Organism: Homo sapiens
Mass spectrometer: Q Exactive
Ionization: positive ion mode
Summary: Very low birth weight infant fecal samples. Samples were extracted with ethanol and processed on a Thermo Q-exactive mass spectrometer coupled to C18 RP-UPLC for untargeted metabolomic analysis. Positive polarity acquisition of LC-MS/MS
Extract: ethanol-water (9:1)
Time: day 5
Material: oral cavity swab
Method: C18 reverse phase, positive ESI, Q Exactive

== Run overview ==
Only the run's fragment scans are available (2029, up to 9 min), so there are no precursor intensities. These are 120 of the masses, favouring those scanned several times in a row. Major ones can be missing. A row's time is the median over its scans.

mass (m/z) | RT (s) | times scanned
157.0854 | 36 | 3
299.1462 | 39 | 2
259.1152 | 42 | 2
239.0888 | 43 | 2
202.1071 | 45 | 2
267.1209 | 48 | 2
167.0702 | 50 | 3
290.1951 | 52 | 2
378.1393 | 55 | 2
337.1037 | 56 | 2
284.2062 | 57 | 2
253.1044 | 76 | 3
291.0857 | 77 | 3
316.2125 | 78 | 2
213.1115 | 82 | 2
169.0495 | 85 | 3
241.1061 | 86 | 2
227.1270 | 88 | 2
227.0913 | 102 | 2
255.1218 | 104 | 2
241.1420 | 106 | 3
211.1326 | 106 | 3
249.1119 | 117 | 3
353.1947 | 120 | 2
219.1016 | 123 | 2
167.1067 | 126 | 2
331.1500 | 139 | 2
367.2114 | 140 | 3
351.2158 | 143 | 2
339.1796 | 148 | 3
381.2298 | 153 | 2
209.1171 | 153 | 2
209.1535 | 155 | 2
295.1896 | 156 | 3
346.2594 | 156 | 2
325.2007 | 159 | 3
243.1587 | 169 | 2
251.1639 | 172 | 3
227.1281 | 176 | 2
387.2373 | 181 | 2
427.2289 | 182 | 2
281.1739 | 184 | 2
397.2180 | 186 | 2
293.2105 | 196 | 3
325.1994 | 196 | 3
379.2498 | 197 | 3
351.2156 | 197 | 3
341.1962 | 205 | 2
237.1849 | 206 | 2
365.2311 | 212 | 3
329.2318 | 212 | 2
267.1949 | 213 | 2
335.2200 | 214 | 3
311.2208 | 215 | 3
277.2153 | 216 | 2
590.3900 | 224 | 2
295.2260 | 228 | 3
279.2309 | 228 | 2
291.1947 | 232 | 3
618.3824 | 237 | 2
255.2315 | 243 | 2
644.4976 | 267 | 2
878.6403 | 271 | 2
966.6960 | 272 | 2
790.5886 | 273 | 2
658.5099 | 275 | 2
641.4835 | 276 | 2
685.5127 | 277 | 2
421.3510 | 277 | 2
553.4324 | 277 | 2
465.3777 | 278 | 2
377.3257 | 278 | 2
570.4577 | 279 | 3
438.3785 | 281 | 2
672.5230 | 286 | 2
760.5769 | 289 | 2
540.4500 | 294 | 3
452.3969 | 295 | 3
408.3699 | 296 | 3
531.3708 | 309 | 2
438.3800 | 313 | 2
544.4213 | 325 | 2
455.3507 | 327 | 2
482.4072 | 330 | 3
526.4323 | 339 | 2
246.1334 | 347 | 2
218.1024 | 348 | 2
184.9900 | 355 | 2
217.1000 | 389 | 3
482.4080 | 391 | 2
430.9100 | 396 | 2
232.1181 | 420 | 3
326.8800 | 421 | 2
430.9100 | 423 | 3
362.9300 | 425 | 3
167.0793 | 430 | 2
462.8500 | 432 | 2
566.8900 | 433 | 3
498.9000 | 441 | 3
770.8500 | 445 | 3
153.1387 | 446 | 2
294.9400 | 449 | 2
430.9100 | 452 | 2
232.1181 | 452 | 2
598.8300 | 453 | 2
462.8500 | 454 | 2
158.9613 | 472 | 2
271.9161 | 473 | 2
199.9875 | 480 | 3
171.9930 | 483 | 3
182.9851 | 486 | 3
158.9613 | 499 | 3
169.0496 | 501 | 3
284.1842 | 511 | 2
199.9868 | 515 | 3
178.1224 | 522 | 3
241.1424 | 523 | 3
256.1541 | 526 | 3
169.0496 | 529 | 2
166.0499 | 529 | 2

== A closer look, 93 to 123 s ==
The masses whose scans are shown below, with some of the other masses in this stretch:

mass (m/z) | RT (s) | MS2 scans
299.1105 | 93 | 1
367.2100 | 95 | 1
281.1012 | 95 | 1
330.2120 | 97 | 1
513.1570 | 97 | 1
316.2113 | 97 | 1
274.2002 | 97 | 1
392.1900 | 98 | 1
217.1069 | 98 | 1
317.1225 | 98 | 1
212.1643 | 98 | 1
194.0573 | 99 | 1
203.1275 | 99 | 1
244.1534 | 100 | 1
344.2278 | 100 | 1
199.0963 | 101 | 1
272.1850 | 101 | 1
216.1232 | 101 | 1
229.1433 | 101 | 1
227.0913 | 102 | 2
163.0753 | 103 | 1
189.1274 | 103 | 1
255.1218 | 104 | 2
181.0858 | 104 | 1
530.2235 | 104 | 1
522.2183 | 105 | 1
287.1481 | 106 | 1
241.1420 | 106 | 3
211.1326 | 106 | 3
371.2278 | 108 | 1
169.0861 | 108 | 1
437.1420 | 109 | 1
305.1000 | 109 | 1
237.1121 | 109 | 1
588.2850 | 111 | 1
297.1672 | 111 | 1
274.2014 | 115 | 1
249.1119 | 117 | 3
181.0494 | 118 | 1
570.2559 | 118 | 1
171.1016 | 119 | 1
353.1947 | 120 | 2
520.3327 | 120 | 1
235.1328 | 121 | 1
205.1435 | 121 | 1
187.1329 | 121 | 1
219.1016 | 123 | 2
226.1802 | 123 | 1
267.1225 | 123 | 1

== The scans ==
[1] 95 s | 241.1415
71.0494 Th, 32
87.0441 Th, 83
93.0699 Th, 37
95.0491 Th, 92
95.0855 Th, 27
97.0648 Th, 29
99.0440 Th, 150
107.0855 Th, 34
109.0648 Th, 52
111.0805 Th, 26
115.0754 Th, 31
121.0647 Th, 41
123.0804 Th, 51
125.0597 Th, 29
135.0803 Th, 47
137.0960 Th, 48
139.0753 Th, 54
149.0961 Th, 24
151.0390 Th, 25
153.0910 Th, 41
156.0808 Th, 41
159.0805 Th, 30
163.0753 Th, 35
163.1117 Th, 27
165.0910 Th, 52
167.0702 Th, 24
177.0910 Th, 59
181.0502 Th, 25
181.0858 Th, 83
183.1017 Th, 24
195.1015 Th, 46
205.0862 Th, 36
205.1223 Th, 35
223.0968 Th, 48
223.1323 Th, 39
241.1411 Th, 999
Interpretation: Losses from the precursor: H2O to 223.1323. Ranked ion formulas (unconfirmed): C13H21O4+ 0.75. If right, neutral C13H20O4, [M+H]+. Under C13H21O4+: assigned product ions: 223.1323 C13H19O3+, 205.1223 C13H17O2+, 195.1015 C11H15O3+, 183.1017 C10H15O3+, 181.0858 C10H13O3+, 177.0910 C11H13O2+, 167.0702 C9H11O3+, 165.0910 C10H13O2+, 163.1117 C11H15O+, 163.0753 C10H11O2+, 159.0805 C11H11O+, 153.0910 C9H13O2+, 149.0961 C10H13O+, 139.0753 C8H11O2+, 137.0960 C9H13O+, 125.0597 C7H9O2+, 121.0647 C8H9O+, 115.0754 C6H11O2+, 111.0805 C7H11O+, 109.0648 C7H9O+, 107.0855 C8H11+, 99.0440 C5H7O2+, 97.0648 C6H9O+, 95.0855 C7H11+, 95.0491 C6H7O+, 93.0699 C7H9+, 87.0441 C4H7O2+, 71.0494 C4H7O+.

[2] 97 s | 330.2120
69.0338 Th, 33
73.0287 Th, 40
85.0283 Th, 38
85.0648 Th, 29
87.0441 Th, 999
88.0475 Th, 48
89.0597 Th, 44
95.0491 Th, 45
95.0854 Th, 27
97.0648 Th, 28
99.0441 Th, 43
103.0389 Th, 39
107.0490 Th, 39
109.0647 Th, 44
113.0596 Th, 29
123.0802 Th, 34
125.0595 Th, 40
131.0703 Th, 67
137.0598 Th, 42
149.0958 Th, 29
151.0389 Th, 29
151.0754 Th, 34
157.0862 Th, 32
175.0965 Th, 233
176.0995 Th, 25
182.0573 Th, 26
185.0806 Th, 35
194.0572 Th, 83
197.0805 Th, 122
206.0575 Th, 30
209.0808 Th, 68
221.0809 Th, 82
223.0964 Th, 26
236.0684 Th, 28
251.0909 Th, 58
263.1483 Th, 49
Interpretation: Ion formula probably C13H32NO8+. This ion alone may not settle the call.
Annotated peaks: 73.0287: C3H5O2+; 87.0441: C4H7O2+; 89.0597: C4H9O2+; 95.0491: C6H7O+; 99.0441: C5H7O2+; 109.0647: C7H9O+; 131.0703: C6H11O3+; 137.0598: C8H9O2+; 175.0965: C8H15O4+; 263.1483: C12H23O6+

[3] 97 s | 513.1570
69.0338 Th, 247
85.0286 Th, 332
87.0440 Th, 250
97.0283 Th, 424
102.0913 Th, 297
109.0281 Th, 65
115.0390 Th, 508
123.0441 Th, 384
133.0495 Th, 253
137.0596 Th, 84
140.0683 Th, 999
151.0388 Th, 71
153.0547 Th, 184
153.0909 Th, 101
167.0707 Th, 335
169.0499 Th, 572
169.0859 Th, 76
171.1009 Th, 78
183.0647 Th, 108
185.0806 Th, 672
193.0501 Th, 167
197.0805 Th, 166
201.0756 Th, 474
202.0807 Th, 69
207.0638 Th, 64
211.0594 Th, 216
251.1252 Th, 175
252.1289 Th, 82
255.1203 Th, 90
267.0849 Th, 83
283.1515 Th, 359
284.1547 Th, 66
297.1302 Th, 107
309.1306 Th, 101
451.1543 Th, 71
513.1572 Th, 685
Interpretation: C21H30NaO13+; most likely C21H30O13 as [M+Na]+. No structure assigned. Class: Saccharolipids. A better scan would help confirm this.
Chance of each structure for C21H30O13 [M+Na]+: COc1cc(CO)cc(OC)c1OC1OC(COC(=O)CC(C)(O)CC(=O)O)C(O)C(O)C1O (in silico) (0.14); COc1cc(OC2OC(COC(=O)CC(C)(O)CC(=O)O)C(O)C(O)C2O)cc(OC)c1OC (in silico) (0.06); something else (0.80)
Annotated peaks: 69.0338: C4H5O+; 85.0286: C4H5O2+; 87.0440: C4H7O2+; 97.0283: C5H5O2+; 109.0281: C6H5O2+; 115.0390: C5H7O3+; 123.0441: C7H7O2+; 133.0495: C5H9O4+; 137.0596: C8H9O2+; 151.0388: C8H7O3+; 153.0547: C8H9O3+; 153.0909: C9H13O2+; 167.0707: C9H11O3+; 169.0499: C8H9O4+; 169.0859: C9H13O3+; 171.1009: C9H15O3+; 183.0647: C9H11O4+; 185.0806: C9H13O4+; 193.0501: C10H9O4+; 197.0805: C10H13O4+; 201.0756: C9H13O5+; 211.0594: C10H11O5+; 251.1252: C12H20NaO4+; 255.1203: C11H20NaO5+; 283.1515: C13H24NaO5+; 297.1302: C13H22NaO6+; 309.1306: C14H22NaO6+; 451.1543: C20H28NaO10+ loss of CH2O3; 513.1572: C21H30NaO13+ (precursor)

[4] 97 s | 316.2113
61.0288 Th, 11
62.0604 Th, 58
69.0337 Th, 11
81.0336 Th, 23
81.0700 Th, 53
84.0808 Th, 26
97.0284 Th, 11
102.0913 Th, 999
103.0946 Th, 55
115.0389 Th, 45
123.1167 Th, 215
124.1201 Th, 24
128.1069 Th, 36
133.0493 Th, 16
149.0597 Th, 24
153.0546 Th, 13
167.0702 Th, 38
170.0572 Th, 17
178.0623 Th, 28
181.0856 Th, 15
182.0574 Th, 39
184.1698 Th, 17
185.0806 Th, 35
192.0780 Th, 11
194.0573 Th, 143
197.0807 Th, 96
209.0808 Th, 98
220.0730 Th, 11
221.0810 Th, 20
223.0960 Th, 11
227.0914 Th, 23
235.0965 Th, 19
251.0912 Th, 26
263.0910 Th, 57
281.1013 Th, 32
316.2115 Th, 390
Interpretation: C16H30NO5+; most likely C16H29NO5 as [M+H]+. No structure assigned. A better scan would help confirm this.
Chance of each structure for C16H29NO5 [M+H]+: COC(=O)CCC(=O)OCCN1C(C)(C)CC(O)CC1(C)C (0.40); C=C(CC(=O)OC)OOCCN1C(C)(C)CC(O)CC1(C)C (0.04); something else (0.56)
Annotated peaks: 62.0604: C2H8NO+; 81.0700: C6H9+; 102.0913: C5H12NO+; 115.0389: C5H7O3+; 123.1167: C9H15+ loss of C7H15NO5; 316.2115: C16H30NO5+ (precursor)

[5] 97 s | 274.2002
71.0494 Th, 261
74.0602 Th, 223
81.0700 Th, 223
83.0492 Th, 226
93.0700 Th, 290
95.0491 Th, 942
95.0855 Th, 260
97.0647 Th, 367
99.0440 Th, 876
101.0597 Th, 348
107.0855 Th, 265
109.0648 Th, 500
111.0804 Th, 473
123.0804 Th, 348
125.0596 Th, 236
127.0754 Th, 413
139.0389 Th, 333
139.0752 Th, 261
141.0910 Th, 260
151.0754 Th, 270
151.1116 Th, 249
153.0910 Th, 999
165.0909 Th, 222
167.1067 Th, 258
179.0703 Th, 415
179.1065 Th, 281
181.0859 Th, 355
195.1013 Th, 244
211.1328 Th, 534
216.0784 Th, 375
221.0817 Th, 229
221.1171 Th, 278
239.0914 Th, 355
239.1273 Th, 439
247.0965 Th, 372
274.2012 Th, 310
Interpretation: Ion formula probably C14H28NO4+. A better scan would help confirm this.
Annotated peaks: 71.0494: C4H7O+; 81.0700: C6H9+ loss of C8H19NO4; 83.0492: C5H7O+ loss of C9H21NO3; 93.0700: C7H9+; 95.0491: C6H7O+; 95.0855: C7H11+ loss of C7H17NO4; 97.0647: C6H9O+ loss of C8H19NO3; 99.0440: C5H7O2+ loss of C9H21NO2; 101.0597: C5H9O2+ loss of C9H19NO2; 107.0855: C8H11+; 109.0648: C7H9O+; 111.0804: C7H11O+ loss of C7H17NO3; 125.0596: C7H9O2+; 127.0754: C7H11O2+ loss of C7H17NO2; 139.0389: C7H7O3+; 139.0752: C8H11O2+; 141.0910: C8H13O2+ loss of C6H15NO2; 179.1065: C11H15O2+; 211.1328: C12H19O3+; 274.2012: C14H28NO4+ (precursor)

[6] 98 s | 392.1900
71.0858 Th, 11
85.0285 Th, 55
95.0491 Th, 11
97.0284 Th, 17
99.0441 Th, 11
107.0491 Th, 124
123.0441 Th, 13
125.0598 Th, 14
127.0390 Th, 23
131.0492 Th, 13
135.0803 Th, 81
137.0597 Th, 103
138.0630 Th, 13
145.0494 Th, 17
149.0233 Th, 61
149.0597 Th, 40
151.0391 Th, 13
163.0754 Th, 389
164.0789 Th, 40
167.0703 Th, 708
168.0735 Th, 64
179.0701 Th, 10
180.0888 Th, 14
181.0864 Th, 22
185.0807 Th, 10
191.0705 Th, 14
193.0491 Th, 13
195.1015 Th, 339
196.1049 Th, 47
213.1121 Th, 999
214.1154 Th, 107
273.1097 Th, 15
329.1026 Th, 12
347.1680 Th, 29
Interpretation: Tentatively Dihydrosyringin, COc1cc(CCCO)cc(OC)c1OC1OC(CO)C(O)C(O)C1O or a related isomer (C17H26O9, [M+NH4]+). Class: Organooxygen compounds.
Annotated peaks: 85.0285: C4H5O2+; 107.0491: C7H7O+; 137.0597: C8H9O2+; 149.0233: C8H5O3+; 163.0754: C10H11O2+; 167.0703: C9H11O3+; 195.1015: C11H15O3+ loss of C6H15NO6; 213.1121: C11H17O4+ loss of C6H13NO5

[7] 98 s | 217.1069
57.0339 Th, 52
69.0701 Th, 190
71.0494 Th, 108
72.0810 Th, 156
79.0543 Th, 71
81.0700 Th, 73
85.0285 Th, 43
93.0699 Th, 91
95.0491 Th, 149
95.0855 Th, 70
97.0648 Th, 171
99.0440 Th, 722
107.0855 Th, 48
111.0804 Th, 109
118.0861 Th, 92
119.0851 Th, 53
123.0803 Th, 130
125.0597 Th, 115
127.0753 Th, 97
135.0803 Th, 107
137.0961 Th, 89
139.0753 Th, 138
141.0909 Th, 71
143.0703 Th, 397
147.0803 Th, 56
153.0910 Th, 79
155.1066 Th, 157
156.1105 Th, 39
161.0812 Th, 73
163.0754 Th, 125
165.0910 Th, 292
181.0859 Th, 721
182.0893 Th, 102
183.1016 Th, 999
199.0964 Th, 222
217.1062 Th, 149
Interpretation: C10H17O5+; most likely C10H16O5 as [M+H]+. No structure assigned. A better scan would help confirm this.
Annotated peaks: 57.0339: C3H5O+ loss of C7H12O4; 69.0701: C5H9+ loss of C5H8O5; 71.0494: C4H7O+ loss of C6H10O4; 79.0543: C6H7+ loss of C4H10O5; 81.0700: C6H9+ loss of C4H8O5; 85.0285: C4H5O2+ loss of C6H12O3; 93.0699: C7H9+ loss of C3H8O5; 95.0491: C6H7O+ loss of C4H10O4; 95.0855: C7H11+ loss of C3H6O5; 97.0648: C6H9O+ loss of C4H8O4; 99.0440: C5H7O2+ loss of C5H10O3; 107.0855: C8H11+ loss of C2H6O5; 111.0804: C7H11O+ loss of C3H6O4; 119.0851: C9H11+; 125.0597: C7H9O2+ loss of C3H8O3; 127.0753: C7H11O2+ loss of C3H6O3; 137.0961: C9H13O+ loss of CH4O4; 139.0753: C8H11O2+ loss of C2H6O3; 141.0909: C8H13O2+ loss of C2H4O3; 143.0703: C7H11O3+ loss of C3H6O2; 153.0910: C9H13O2+ loss of CH2O2 + H2O; 155.1066: C9H15O2+ loss of CH2O3; 161.0812: C7H13O4+ loss of C3H4O; 163.0754: C10H11O2+ loss of 3 H2O; 181.0859: C10H13O3+ loss of 2 H2O; 199.0964: C10H15O4+ loss of H2O; 217.1062: C10H17O5+ (precursor)

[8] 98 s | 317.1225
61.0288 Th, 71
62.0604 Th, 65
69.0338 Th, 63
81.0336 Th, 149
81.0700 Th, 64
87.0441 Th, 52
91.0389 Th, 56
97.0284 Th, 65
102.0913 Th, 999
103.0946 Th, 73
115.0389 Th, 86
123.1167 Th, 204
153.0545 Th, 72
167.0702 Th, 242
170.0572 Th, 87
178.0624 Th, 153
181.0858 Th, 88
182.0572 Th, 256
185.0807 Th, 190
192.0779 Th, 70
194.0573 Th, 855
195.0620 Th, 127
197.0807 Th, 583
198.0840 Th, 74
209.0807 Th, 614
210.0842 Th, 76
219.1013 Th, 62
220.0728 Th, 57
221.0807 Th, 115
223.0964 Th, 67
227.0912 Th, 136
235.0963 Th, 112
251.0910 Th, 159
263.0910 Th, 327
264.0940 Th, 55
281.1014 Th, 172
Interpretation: C14H21O8+; most likely C14H20O8 as [M+H]+. No structure assigned.
Annotated peaks: 61.0288: C2H5O2+; 69.0338: C4H5O+; 81.0336: C5H5O+; 81.0700: C6H9+; 87.0441: C4H7O2+; 91.0389: C3H7O3+; 97.0284: C5H5O2+; 115.0389: C5H7O3+; 123.1167: C9H15+ loss of C5H6O8; 153.0545: C8H9O3+ loss of C6H12O5; 167.0702: C9H11O3+ loss of C5H10O5; 178.0624: C10H10O3+•; 181.0858: C10H13O3+ loss of C4H8O5; 182.0572: C9H10O4+•; 185.0807: C9H13O4+ loss of C5H8O4; 194.0573: C10H10O4+•; 197.0807: C10H13O4+ loss of C4H8O4; 209.0807: C11H13O4+ loss of C3H8O4; 219.1013: C13H15O3+; 221.0807: C12H13O4+; 223.0964: C12H15O4+ loss of C2H6O4; 227.0912: C11H15O5+ loss of C3H6O3; 235.0963: C13H15O4+; 251.0910: C13H15O5+; 263.0910: C14H15O5+ loss of 3 H2O; 281.1014: C14H17O6+ loss of 2 H2O

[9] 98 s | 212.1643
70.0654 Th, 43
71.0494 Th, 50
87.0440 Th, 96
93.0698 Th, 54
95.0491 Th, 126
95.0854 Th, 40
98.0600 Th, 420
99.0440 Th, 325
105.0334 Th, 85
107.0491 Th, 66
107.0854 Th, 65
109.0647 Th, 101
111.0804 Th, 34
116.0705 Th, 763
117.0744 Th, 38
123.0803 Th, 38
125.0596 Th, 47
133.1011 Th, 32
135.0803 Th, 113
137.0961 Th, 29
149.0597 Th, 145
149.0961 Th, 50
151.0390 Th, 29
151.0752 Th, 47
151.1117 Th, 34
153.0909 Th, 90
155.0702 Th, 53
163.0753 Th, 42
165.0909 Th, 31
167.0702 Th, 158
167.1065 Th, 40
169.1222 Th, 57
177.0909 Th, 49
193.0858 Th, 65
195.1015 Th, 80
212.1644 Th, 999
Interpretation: C12H22NO2+; most likely C12H21NO2 as [M+H]+. No structure assigned.
Annotated peaks: 70.0654: C4H8N+ loss of C8H14O2; 71.0494: C4H7O+ loss of C8H15NO; 87.0440: C4H7O2+ loss of C8H15N; 93.0698: C7H9+ loss of C5H13NO2; 95.0491: C6H7O+ loss of C6H15NO; 95.0854: C7H11+ loss of C5H11NO2; 98.0600: C5H8NO+ loss of C7H14O; 99.0440: C5H7O2+ loss of C7H15N; 105.0334: C7H5O+; 107.0491: C7H7O+; 107.0854: C8H11+ loss of C4H11NO2; 109.0647: C7H9O+ loss of C5H13NO; 111.0804: C7H11O+ loss of C5H11NO; 116.0705: C5H10NO2+ loss of C7H12; 125.0596: C7H9O2+ loss of C5H13N; 133.1011: C10H13+; 149.0961: C10H13O+; 151.1117: C10H15O+ loss of C2H7NO; 153.0909: C9H13O2+ loss of C3H9N; 167.1065: C10H15O2+ loss of C2H7N; 169.1222: C10H17O2+ loss of C2H5N; 212.1644: C12H22NO2+ (precursor)

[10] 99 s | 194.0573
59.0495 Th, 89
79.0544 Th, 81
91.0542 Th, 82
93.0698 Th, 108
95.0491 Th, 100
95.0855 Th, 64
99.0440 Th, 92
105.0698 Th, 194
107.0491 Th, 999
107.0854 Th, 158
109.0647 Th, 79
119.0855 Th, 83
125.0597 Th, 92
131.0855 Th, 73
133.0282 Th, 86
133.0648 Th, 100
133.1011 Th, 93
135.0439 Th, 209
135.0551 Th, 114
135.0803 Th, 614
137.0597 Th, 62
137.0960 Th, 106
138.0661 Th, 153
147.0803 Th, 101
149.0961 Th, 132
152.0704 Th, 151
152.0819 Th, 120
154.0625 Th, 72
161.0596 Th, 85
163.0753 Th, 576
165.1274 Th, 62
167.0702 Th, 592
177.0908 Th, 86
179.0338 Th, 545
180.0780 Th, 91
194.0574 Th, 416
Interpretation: Small ions: 91.0542 C7H7+, 79.0544 C6H7+, 59.0495 C3H7O+.

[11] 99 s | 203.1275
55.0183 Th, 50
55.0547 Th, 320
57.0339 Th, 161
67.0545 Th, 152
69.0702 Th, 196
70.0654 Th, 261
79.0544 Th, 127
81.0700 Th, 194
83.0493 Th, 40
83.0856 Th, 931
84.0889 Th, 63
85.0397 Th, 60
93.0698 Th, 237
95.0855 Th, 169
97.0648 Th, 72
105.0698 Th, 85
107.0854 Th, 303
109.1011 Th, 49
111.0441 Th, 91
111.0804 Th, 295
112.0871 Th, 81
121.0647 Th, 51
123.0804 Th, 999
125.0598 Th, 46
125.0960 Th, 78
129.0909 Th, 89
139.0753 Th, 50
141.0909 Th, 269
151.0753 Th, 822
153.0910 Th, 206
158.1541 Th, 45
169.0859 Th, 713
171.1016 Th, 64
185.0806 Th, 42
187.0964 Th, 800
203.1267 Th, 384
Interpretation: Small ions: 95.0855 C7H11+, 83.0856 C6H11+, 81.0700 C6H9+, 70.0654 C4H8N+, 69.0702 C5H9+, 67.0545 C5H7+, 57.0339 C3H5O+, 55.0547 C4H7+, 55.0183 C3H3O+. Often a marker: 70.0654 (proline immonium); isomers are possible.

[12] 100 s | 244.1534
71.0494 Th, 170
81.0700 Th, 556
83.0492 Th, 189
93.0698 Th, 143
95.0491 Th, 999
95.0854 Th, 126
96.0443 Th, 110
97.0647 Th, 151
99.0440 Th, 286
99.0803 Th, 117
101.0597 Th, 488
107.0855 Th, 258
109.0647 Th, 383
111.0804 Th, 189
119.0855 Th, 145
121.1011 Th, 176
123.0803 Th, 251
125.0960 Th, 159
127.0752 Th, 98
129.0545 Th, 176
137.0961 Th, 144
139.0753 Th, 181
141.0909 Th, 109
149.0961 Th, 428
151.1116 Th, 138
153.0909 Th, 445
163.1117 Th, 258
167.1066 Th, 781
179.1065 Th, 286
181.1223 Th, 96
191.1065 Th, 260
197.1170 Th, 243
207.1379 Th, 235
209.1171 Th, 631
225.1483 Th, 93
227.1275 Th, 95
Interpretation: C12H22NO4+; most likely C12H18O4 as [M+NH4]+. No structure assigned.
Annotated peaks: 71.0494: C4H7O+ loss of C8H15NO3; 81.0700: C6H9+ loss of C6H13NO4; 83.0492: C5H7O+ loss of C7H15NO3; 93.0698: C7H9+ loss of C5H13NO4; 95.0491: C6H7O+ loss of C6H15NO3; 95.0854: C7H11+ loss of C5H11NO4; 97.0647: C6H9O+ loss of C6H13NO3; 99.0440: C5H7O2+ loss of C7H15NO2; 99.0803: C6H11O+ loss of C6H11NO3; 101.0597: C5H9O2+ loss of C7H13NO2; 107.0855: C8H11+ loss of C4H11NO4; 109.0647: C7H9O+ loss of C5H13NO3; 111.0804: C7H11O+ loss of C5H11NO3; 119.0855: C9H11+; 127.0752: C7H11O2+ loss of C5H11NO2; 129.0545: C6H9O3+ loss of C6H13NO; 137.0961: C9H13O+ loss of C3H9NO3; 139.0753: C8H11O2+ loss of C4H11NO2; 141.0909: C8H13O2+ loss of C4H9NO2; 149.0961: C10H13O+; 151.1116: C10H15O+ loss of C2H7NO3; 153.0909: C9H13O2+ loss of C3H9NO2; 163.1117: C11H15O+; 167.1066: C10H15O2+ loss of C2H7NO2; 179.1065: C11H15O2+; 181.1223: C11H17O2+ loss of CH5NO2; 191.1065: C12H15O2+ loss of 2 H2O + NH3; 197.1170: C11H17O3+ loss of CH5NO; 209.1171: C12H17O3+ loss of H2O + NH3; 227.1275: C12H19O4+ loss of NH3

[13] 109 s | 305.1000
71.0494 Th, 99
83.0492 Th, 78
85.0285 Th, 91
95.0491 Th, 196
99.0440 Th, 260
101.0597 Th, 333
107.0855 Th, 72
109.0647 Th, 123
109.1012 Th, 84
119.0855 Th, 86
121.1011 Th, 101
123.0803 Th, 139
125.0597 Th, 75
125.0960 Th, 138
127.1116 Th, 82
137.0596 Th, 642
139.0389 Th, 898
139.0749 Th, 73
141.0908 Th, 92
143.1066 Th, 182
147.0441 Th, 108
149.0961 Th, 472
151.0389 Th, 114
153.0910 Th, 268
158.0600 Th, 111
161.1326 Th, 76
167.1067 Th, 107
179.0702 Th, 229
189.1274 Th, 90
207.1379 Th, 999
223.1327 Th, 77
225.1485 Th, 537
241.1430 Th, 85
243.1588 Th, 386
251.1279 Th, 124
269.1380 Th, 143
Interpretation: Ion formula probably C14H18NaO6+. This ion alone may not settle the call.
Annotated peaks: 71.0494: C4H7O+; 83.0492: C5H7O+; 85.0285: C4H5O2+; 95.0491: C6H7O+; 99.0440: C5H7O2+; 101.0597: C5H9O2+; 107.0855: C8H11+ loss of C6H7NaO6; 109.0647: C7H9O+ loss of C7H9NaO5; 109.1012: C8H13+ loss of C6H5NaO6; 119.0855: C9H11+ loss of C5H7NaO6; 125.0597: C7H9O2+ loss of C7H9NaO4; 127.1116: C8H15O+ loss of C6H3NaO5; 137.0596: C8H9O2+ loss of C6H9NaO4; 139.0389: C7H7O3+ loss of C7H11NaO3; 139.0749: C8H11O2+ loss of C6H7NaO4; 141.0908: C8H13O2+ loss of C6H5NaO4; 143.1066: C8H15O2+ loss of C6H3NaO4; 147.0441: C9H7O2+ loss of C5H11NaO4; 149.0961: C10H13O+ loss of C4H5NaO5; 151.0389: C8H7O3+ loss of C6H11NaO3; 153.0910: C9H13O2+ loss of C5H5NaO4; 167.1067: C10H15O2+ loss of C4H3NaO4; 179.0702: C10H11O3+ loss of C4H7NaO3

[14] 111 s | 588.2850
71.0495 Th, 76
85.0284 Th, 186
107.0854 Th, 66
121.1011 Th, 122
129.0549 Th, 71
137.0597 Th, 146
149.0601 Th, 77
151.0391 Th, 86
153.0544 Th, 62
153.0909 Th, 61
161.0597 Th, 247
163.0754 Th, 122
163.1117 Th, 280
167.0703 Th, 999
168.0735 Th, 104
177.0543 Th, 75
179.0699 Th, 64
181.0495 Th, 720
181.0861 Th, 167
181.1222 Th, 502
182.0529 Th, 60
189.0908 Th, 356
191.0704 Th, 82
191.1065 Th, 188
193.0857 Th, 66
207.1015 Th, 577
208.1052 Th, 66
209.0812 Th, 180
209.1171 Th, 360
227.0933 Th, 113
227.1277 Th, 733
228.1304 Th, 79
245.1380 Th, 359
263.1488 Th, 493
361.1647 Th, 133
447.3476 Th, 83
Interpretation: Ion formula C24H46NO15+; adduct and structure open. A better scan would help confirm this.
Annotated peaks: 71.0495: C4H7O+; 85.0284: C4H5O2+; 107.0854: C8H11+; 129.0549: C6H9O3+; 137.0597: C8H9O2+; 149.0601: C9H9O2+; 151.0391: C8H7O3+; 153.0544: C8H9O3+; 153.0909: C9H13O2+; 161.0597: C10H9O2+; 163.0754: C10H11O2+; 163.1117: C11H15O+; 167.0703: C9H11O3+; 177.0543: C10H9O3+; 179.0699: C10H11O3+; 181.0495: C9H9O4+; 181.0861: C10H13O3+; 181.1222: C11H17O2+; 189.0908: C12H13O2+; 191.0704: C11H11O3+; 191.1065: C12H15O2+; 193.0857: C11H13O3+; 207.1015: C12H15O3+; 209.0812: C11H13O4+; 209.1171: C12H17O3+; 227.0933: C14H13NO2+•; 227.1277: C12H19O4+; 245.1380: C12H21O5+; 263.1488: C12H23O6+

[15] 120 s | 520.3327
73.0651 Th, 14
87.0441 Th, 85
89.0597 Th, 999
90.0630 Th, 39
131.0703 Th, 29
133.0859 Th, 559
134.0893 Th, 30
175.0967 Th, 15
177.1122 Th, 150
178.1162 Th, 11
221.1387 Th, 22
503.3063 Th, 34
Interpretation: Level 2: undecaethylene glycol | C22H46O12 | [M+NH4]+ | O(CCOCCO)CCOCCOCCOCCOCCOCCOCCOCCOCCO. Class: Organic oxygen compounds > Organooxygen compounds.
Annotated peaks: 73.0651: C4H9O+; 87.0441: C4H7O2+; 89.0597: C4H9O2+ from *CCOCCO; 131.0703: C6H11O3+; 133.0859: C6H13O3+ from *CCOCCOCCO; 175.0967: C8H15O4+; 177.1122: C8H17O4+ from *CCOCCOCCOCCO; 221.1387: C10H21O5+ from *CCOCCOCCOCCOCCO; 503.3063: C22H47O12+ loss of NH3

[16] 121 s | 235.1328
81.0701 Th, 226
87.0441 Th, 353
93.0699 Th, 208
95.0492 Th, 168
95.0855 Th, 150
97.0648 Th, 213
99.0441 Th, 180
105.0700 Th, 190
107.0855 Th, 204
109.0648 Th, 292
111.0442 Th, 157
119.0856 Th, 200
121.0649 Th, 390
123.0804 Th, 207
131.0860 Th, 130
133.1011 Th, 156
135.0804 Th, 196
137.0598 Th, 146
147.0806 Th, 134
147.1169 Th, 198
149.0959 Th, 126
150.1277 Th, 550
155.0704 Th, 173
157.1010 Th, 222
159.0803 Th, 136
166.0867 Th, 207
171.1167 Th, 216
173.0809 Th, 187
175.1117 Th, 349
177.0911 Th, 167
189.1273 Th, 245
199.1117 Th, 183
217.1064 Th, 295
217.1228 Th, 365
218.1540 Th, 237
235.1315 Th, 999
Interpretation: Ion formula C14H19O3+; adduct and structure open.
Annotated peaks: 81.0701: C6H9+ loss of C8H10O3; 87.0441: C4H7O2+ loss of C10H12O; 93.0699: C7H9+ loss of C7H10O3; 95.0492: C6H7O+ loss of C8H12O2; 95.0855: C7H11+ loss of C7H8O3; 97.0648: C6H9O+ loss of C8H10O2; 99.0441: C5H7O2+ loss of C9H12O; 105.0700: C8H9+ loss of C6H10O3; 107.0855: C8H11+ loss of C6H8O3; 109.0648: C7H9O+ loss of C7H10O2; 111.0442: C6H7O2+ loss of C8H12O; 119.0856: C9H11+ loss of C5H8O3; 121.0649: C8H9O+ loss of C6H10O2; 131.0860: C10H11+ loss of C4H8O3; 133.1011: C10H13+ loss of C4H6O3; 137.0598: C8H9O2+ loss of C6H10O; 147.0806: C10H11O+ loss of C4H8O2; 147.1169: C11H15+ loss of C3H4O3; 149.0959: C10H13O+ loss of C4H6O2; 155.0704: C8H11O3+ loss of C6H8; 157.1010: C12H13+ loss of C2H6O3; 159.0803: C11H11O+ loss of C3H8O2; 171.1167: C13H15+ loss of CH2O2 + H2O; 175.1117: C12H15O+ loss of C2H4O2; 177.0911: C11H13O2+ loss of C3H6O; 189.1273: C13H17O+ loss of CH2O2; 199.1117: C14H15O+ loss of 2 H2O; 217.1228: C14H17O2+ loss of H2O; 235.1315: C14H19O3+ (precursor)

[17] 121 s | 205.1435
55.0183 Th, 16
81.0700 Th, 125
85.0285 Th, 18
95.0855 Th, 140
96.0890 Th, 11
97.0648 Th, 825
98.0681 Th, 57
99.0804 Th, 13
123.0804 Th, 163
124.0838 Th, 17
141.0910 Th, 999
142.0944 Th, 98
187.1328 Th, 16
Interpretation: C10H21O4+; most likely C10H20O4 as [M+H]+. No structure assigned.
Annotated peaks: 81.0700: C6H9+; 95.0855: C7H11+; 97.0648: C6H9O+; 141.0910: C8H13O2+

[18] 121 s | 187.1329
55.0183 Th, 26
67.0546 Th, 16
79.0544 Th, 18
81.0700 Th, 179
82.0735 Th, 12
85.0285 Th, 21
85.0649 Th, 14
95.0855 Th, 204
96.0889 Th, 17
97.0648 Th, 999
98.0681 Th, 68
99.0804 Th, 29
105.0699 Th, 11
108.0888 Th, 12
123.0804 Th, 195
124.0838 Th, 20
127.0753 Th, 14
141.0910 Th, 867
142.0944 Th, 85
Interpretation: Elutes with scan 17, and together they fit one molecule, C10H20O4, as [M+H]+ there and [M+H-H2O]+ here. The ion is then C10H19O3+.
Chance of each structure for C10H18O3 [M+H]+: ethyl 3-(oxan-3-yl)propanoate, CCOC(=O)CCC1CCCOC1 (0.09); ethyl 2-(2-methyloxan-4-yl)acetate, CCOC(=O)CC1CCOC(C)C1 (0.04); something else (0.87)
Annotated peaks: 81.0700: C6H9+ loss of C4H10O3; 95.0855: C7H11+ loss of C3H8O3; 97.0648: C6H9O+ loss of C4H10O2; 141.0910: C8H13O2+ loss of C2H6O

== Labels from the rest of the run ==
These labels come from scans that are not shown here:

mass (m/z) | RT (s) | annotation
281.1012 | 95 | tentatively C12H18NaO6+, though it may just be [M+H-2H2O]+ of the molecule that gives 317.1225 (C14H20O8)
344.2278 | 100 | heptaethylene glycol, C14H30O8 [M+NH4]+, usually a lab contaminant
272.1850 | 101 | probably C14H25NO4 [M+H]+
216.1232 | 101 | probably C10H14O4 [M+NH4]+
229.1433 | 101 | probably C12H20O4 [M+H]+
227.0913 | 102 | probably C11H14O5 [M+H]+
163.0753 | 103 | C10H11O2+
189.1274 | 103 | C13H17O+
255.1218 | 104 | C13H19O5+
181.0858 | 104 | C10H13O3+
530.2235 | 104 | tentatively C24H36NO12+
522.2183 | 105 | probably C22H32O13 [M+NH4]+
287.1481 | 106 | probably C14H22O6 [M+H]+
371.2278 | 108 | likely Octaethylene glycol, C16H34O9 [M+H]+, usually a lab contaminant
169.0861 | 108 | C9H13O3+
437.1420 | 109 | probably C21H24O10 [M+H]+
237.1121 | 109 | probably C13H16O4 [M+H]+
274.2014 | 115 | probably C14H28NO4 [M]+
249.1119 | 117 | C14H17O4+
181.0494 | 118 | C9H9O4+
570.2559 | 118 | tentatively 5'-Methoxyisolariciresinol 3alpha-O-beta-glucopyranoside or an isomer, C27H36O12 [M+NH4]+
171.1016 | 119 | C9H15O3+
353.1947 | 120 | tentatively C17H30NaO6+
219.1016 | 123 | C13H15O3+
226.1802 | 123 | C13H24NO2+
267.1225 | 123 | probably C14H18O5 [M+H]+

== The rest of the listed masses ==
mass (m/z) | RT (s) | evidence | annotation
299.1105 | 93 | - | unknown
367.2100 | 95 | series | probably an ethoxylated polymer, in a series 44.026 Da apart in neutral mass
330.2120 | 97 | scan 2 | tentatively C13H32NO8+
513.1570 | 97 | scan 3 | probably C21H30O13 [M+Na]+
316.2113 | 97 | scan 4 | probably C16H29NO5 [M+H]+
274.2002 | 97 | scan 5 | tentatively C14H28NO4+
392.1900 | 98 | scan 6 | tentatively Dihydrosyringin or an isomer, C17H26O9 [M+NH4]+
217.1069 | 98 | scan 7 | probably C10H16O5 [M+H]+
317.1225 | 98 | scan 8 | probably C14H20O8 [M+H]+
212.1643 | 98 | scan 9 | probably C12H21NO2 [M+H]+
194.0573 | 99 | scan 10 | unknown
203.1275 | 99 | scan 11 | unknown
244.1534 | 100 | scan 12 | probably C12H18O4 [M+NH4]+
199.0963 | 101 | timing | probably [M+H-H2O]+ of the molecule that gives 217.1069 (C10H16O5)
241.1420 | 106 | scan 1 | unknown
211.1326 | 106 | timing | probably [M+H-H2O]+ of the molecule that gives 229.1433 (C12H20O4)
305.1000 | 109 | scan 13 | tentatively C14H18NaO6+
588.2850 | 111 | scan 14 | probably C24H46NO15+
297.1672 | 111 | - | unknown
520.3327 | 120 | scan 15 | putatively undecaethylene glycol, C22H46O12 [M+NH4]+, usually a lab contaminant
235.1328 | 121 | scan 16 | C14H19O3+
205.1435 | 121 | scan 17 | probably C10H20O4 [M+H]+
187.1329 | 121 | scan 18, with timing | probably [M+H-H2O]+ of the molecule that gives 205.1435 (C10H20O4)

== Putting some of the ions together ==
- At 98 s, 2 masses probably come from one molecule, C10H16O5: 217.1069 [M+H]+ and 199.0963 [M+H-H2O]+.
- At 101 s, 2 masses probably come from one molecule, C12H20O4: 229.1433 [M+H]+ and 211.1326 [M+H-H2O]+.
- At 121 s, 2 masses probably come from one molecule, C10H20O4: 205.1435 [M+H]+ and 187.1329 [M+H-H2O]+.